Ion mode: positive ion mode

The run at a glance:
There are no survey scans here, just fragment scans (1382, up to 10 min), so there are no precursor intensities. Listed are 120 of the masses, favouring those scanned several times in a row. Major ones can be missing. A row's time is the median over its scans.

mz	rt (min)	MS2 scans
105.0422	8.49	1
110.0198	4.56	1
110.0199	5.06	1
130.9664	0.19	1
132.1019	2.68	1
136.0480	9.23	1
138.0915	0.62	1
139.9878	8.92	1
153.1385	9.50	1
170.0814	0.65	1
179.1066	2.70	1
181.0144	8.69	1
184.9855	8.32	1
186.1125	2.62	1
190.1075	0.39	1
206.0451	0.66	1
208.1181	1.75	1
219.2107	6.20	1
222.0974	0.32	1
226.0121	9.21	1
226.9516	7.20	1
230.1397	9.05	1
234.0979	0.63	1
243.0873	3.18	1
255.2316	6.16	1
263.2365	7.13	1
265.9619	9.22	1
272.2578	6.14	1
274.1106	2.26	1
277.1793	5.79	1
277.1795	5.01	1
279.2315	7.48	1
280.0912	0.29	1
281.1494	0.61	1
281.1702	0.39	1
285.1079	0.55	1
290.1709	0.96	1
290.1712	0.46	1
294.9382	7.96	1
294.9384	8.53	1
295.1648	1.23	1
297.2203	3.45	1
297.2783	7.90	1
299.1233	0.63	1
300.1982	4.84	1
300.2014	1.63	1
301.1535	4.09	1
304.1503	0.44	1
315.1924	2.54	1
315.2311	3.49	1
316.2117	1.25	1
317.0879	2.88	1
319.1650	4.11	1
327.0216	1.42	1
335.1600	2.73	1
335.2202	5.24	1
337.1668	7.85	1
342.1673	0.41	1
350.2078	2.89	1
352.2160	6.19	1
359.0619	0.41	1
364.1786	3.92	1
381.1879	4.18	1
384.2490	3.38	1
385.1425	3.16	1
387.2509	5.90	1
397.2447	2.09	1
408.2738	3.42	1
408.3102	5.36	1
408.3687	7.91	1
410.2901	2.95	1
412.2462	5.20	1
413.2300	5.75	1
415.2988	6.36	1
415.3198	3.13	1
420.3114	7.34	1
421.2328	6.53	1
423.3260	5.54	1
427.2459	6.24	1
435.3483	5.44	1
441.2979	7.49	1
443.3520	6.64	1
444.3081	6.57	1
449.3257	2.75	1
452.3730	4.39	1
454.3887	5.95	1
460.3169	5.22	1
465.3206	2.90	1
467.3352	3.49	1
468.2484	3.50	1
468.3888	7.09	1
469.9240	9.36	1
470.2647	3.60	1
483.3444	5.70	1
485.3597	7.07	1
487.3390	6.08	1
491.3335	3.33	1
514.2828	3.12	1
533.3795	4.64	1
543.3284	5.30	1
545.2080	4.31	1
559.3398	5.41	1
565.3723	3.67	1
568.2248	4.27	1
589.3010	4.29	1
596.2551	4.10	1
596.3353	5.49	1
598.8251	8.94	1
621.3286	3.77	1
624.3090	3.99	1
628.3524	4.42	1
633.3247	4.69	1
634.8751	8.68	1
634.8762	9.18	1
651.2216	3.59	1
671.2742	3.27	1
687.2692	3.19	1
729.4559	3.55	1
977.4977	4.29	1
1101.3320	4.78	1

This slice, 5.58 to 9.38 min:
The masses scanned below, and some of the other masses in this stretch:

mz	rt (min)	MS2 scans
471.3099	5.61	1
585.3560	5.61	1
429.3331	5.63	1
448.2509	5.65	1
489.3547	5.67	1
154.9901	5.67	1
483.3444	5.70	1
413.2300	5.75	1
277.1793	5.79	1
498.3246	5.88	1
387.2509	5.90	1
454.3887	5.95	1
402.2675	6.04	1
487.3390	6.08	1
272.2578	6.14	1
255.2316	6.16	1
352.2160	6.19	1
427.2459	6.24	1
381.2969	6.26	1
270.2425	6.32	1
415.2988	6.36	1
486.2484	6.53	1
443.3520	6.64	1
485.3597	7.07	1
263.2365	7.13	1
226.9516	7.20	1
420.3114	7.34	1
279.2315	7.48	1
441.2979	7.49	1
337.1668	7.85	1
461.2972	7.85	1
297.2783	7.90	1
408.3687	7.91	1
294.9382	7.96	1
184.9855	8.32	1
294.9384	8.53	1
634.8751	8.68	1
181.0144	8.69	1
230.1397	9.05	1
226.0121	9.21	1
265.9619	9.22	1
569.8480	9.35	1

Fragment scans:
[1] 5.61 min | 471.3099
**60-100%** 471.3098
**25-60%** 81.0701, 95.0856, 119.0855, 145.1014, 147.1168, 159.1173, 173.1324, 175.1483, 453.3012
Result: Ion formula C29H43O5+; adduct and structure open. (p = 0.94).
Peak assignments: 81.0701 = C6H9+; 95.0856 = C7H11+; 119.0855 = C9H11+; 145.1014 = C11H13+; 147.1168 = C11H15+; 159.1173 = C12H15+; 173.1324 = C13H17+; 175.1483 = C13H19+; 453.3012 = C29H41O4+ (H2O lost); 471.3098 = C29H43O5+ precursor

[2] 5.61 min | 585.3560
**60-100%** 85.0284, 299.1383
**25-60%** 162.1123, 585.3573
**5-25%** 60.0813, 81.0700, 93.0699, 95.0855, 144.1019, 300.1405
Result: Low-mass fragments fit 95.0855 C7H11+, 93.0699 C7H9+, 85.0284 C4H5O2+, 81.0700 C6H9+, 60.0813 C3H10N+. Commonly read as 85.0284 (the acylcarnitine marker), though other structures fit.

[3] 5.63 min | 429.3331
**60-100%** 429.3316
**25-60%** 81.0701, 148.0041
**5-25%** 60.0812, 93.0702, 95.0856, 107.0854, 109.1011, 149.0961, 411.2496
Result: C23H45N2O5+; most likely C23H44N2O5 as [M+H]+. No structure assigned. This scan alone may not settle the call. (p = 0.82).
Peak assignments: 60.0812 = C3H10N+; 81.0701 = C6H9+; 93.0702 = C7H9+; 95.0856 = C7H11+; 107.0854 = C8H11+; 109.1011 = C8H13+; 149.0961 = C10H13O+; 429.3316 = C23H45N2O5+ precursor
Ranked candidates for C23H44N2O5 [M+H]+: 18% CCCCCCCCCCCCCC(=O)NCC(=O)OC(CC(=O)[O-])C[N+](C)(C)C (in silico); 82% other

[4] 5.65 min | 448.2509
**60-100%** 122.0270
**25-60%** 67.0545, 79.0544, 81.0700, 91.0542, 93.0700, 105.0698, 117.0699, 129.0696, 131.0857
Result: Best ion formula, uncertain: C25H38NO4S+. (p = 0.53).
Peak assignments: 67.0545 = C5H7+; 79.0544 = C6H7+; 81.0700 = C6H9+; 91.0542 = C7H7+; 93.0700 = C7H9+; 105.0698 = C8H9+; 117.0699 = C9H9+; 122.0270 = C3H8NO2S+; 129.0696 = C10H9+; 131.0857 = C10H11+

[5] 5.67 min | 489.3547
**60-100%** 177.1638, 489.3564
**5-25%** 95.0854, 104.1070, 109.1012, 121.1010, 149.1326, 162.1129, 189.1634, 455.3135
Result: Low-mass fragments fit 162.1129 C7H16NO3+, 149.1326 C11H17+, 121.1010 C9H13+, 109.1012 C8H13+, 104.1070 C5H14NO+, 95.0854 C7H11+. Commonly read as 104.1070 (choline), though other structures fit. Tentative formulas, best first: C25H49N2O7+, score 0.16.

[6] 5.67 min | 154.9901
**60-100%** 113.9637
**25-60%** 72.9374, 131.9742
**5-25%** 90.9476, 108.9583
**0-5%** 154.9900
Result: Reads as inorganic or metal-containing ion. (p = 0.80)

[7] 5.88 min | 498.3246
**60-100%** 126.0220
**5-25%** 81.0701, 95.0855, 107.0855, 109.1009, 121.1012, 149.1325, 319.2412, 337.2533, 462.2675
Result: Best ion formula, uncertain: C27H48NO5S+. (p = 0.55).
Peak assignments: 81.0701 = C6H9+; 95.0855 = C7H11+; 107.0855 = C8H11+; 109.1009 = C8H13+; 121.1012 = C9H13+; 126.0220 = C2H8NO3S+; 149.1325 = C11H17+; 319.2412 = C24H31+; 337.2533 = C24H33O+
Ranked candidates for C27H47NO5S [M+H]+: 5% CC(CCC(=O)NCCS(=O)(=O)O)C1CCC2C3CC(C)C4CC(O)CCC4(C)C3CCC12C; 4% CC1CCC2(C)C(C1)CC(O)C1C2CCC2(C)C(C(C)CCC(=O)NCCS(=O)(=O)O)CCC12; 4% COC1CCC2(C)C(CCC3C2CCC2(C)C(C(C)CCC(=O)NCCS(=O)(=O)O)CCC32)C1 (in silico); 4% CC1CC2CC(O)CCC2(C)C2CCC3(C)C(C(C)CCC(=O)NCCS(=O)(=O)O)CCC3C12 (in silico); 4% CC(CCC(=O)NCCS(=O)(=O)O)C1CCC2C1(C)CCC1C3(C)CCCCC3CC(O)C12C; 79% other

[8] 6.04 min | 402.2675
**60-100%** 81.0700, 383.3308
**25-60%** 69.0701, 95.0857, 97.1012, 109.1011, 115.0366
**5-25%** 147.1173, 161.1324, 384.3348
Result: C21H40NO4S+; most likely C21H39NO4S as [M+H]+. No structure assigned. (p = 0.90).
Peak assignments: 69.0701 = C5H9+; 81.0700 = C6H9+; 95.0857 = C7H11+; 97.1012 = C7H13+; 109.1011 = C8H13+; 147.1173 = C11H15+; 161.1324 = C12H17+
Ranked candidates for C21H39NO4S [M+H]+: 34% 4-(2-amino-2-carboxyethyl)sulfanyloctadec-5-enoic acid, CCCCCCCCCCCCC=CC(CCC(=O)O)SCC(N)C(=O)O; 4% CCCCCCCCC=CCCCCCC(CC(=O)O)SCC(N)C(=O)O (in silico); 62% other

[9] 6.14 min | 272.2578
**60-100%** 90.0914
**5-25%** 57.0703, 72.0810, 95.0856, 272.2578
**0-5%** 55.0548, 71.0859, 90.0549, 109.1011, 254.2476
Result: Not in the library, but it fragments like Lauric isopropanolamide (CCCCCCCCCCCC(=O)NCC(C)O) offset by +14.0157 = +CH2. Formula C16H33NO2, [M+H]+. Likely change: one more CH2 (methylated form or homolog).
Peak assignments: 57.0703 = C4H9+; 71.0859 = C5H11+; 72.0810 = C4H10N+; 90.0914 = C4H12NO+ (C12H22O lost); 95.0856 = C7H11+; 109.1011 = C8H13+; 254.2476 = C16H32NO+ (H2O lost); 272.2578 = C16H34NO2+ precursor

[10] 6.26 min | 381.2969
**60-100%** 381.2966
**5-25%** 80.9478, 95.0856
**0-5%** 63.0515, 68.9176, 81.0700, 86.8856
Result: C21H42NaO4+; most likely C21H42O4 as [M+Na]+. No structure assigned. (p = 0.89). Class: Fatty Acyls. This ion alone may not settle the call.
Peak assignments: 81.0700 = C6H9+; 95.0856 = C7H11+; 381.2966 = C21H42NaO4+ precursor

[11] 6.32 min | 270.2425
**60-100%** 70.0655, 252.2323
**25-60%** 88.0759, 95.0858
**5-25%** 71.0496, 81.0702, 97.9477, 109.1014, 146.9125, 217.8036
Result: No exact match. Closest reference: Lauric isopropanolamide, CCCCCCCCCCCC(=O)NCC(C)O ([M+H]+ 258.2428), shifted by +12.0000 (+C). So [M+H]+ of C16H31NO2. The link is tentative.
Peak assignments: 70.0655 = C4H8N+; 81.0702 = C6H9+ (C10H23NO2 lost); 88.0759 = C4H10NO+ (C12H22O lost); 95.0858 = C7H11+ (C9H21NO2 lost); 109.1014 = C8H13+ (C8H19NO2 lost); 252.2323 = C16H30NO+ (H2O lost)

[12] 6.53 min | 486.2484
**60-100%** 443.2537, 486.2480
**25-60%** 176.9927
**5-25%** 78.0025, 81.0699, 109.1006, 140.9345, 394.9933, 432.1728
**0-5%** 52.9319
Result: Low-mass fragments fit 109.1006 C8H13+, 81.0699 C6H9+.

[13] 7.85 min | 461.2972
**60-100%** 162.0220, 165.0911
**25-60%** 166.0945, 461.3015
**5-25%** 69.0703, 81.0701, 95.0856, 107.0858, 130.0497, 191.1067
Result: Low-mass fragments fit 130.0497 C5H8NO3+, 107.0858 C8H11+, 95.0856 C7H11+, 81.0701 C6H9+, 69.0703 C5H9+.

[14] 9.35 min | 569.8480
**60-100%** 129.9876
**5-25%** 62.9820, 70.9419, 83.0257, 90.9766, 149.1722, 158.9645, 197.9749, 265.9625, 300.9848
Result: Reads as inorganic or metal-containing ion. (p = 0.80)

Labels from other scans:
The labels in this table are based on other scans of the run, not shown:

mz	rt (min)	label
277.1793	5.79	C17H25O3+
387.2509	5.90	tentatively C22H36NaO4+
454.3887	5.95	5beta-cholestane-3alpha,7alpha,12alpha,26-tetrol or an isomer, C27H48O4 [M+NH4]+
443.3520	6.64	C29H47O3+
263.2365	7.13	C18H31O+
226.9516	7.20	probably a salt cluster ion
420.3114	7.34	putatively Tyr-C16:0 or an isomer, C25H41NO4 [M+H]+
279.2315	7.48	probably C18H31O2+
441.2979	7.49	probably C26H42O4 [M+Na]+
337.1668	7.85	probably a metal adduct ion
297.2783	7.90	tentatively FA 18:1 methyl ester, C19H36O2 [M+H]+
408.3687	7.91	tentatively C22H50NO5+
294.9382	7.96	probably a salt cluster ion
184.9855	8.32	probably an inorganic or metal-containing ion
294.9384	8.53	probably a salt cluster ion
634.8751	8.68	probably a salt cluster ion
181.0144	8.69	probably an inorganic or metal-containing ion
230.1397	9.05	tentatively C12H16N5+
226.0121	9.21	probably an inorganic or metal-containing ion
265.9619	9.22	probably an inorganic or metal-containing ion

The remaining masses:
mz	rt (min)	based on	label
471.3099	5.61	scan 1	C29H43O5+
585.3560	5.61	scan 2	no label
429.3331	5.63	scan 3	probably C23H44N2O5 [M+H]+
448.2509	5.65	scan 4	tentatively C25H38NO4S+
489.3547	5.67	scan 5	no label
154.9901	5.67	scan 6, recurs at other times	probably an inorganic or metal-containing ion (perhaps background, or a peak's tail)
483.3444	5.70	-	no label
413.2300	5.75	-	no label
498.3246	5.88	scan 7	tentatively C27H48NO5S+
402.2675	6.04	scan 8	probably C21H39NO4S [M+H]+
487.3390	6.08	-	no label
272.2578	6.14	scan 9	probably C16H33NO2 [M+H]+
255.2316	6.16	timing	probably [M+H-NH3]+ of the molecule that gives 272.2578 (C16H33NO2)
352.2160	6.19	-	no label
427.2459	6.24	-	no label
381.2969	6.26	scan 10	probably C21H42O4 [M+Na]+
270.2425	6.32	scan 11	probably C16H31NO2 [M+H]+
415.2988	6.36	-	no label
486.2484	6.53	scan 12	no label
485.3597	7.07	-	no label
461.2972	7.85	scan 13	no label
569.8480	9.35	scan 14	probably an inorganic or metal-containing ion

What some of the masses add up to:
- At 6.14 min, 2 masses probably come from one molecule, C16H33NO2: 272.2578 [M+H]+ and 255.2316 [M+H-NH3]+.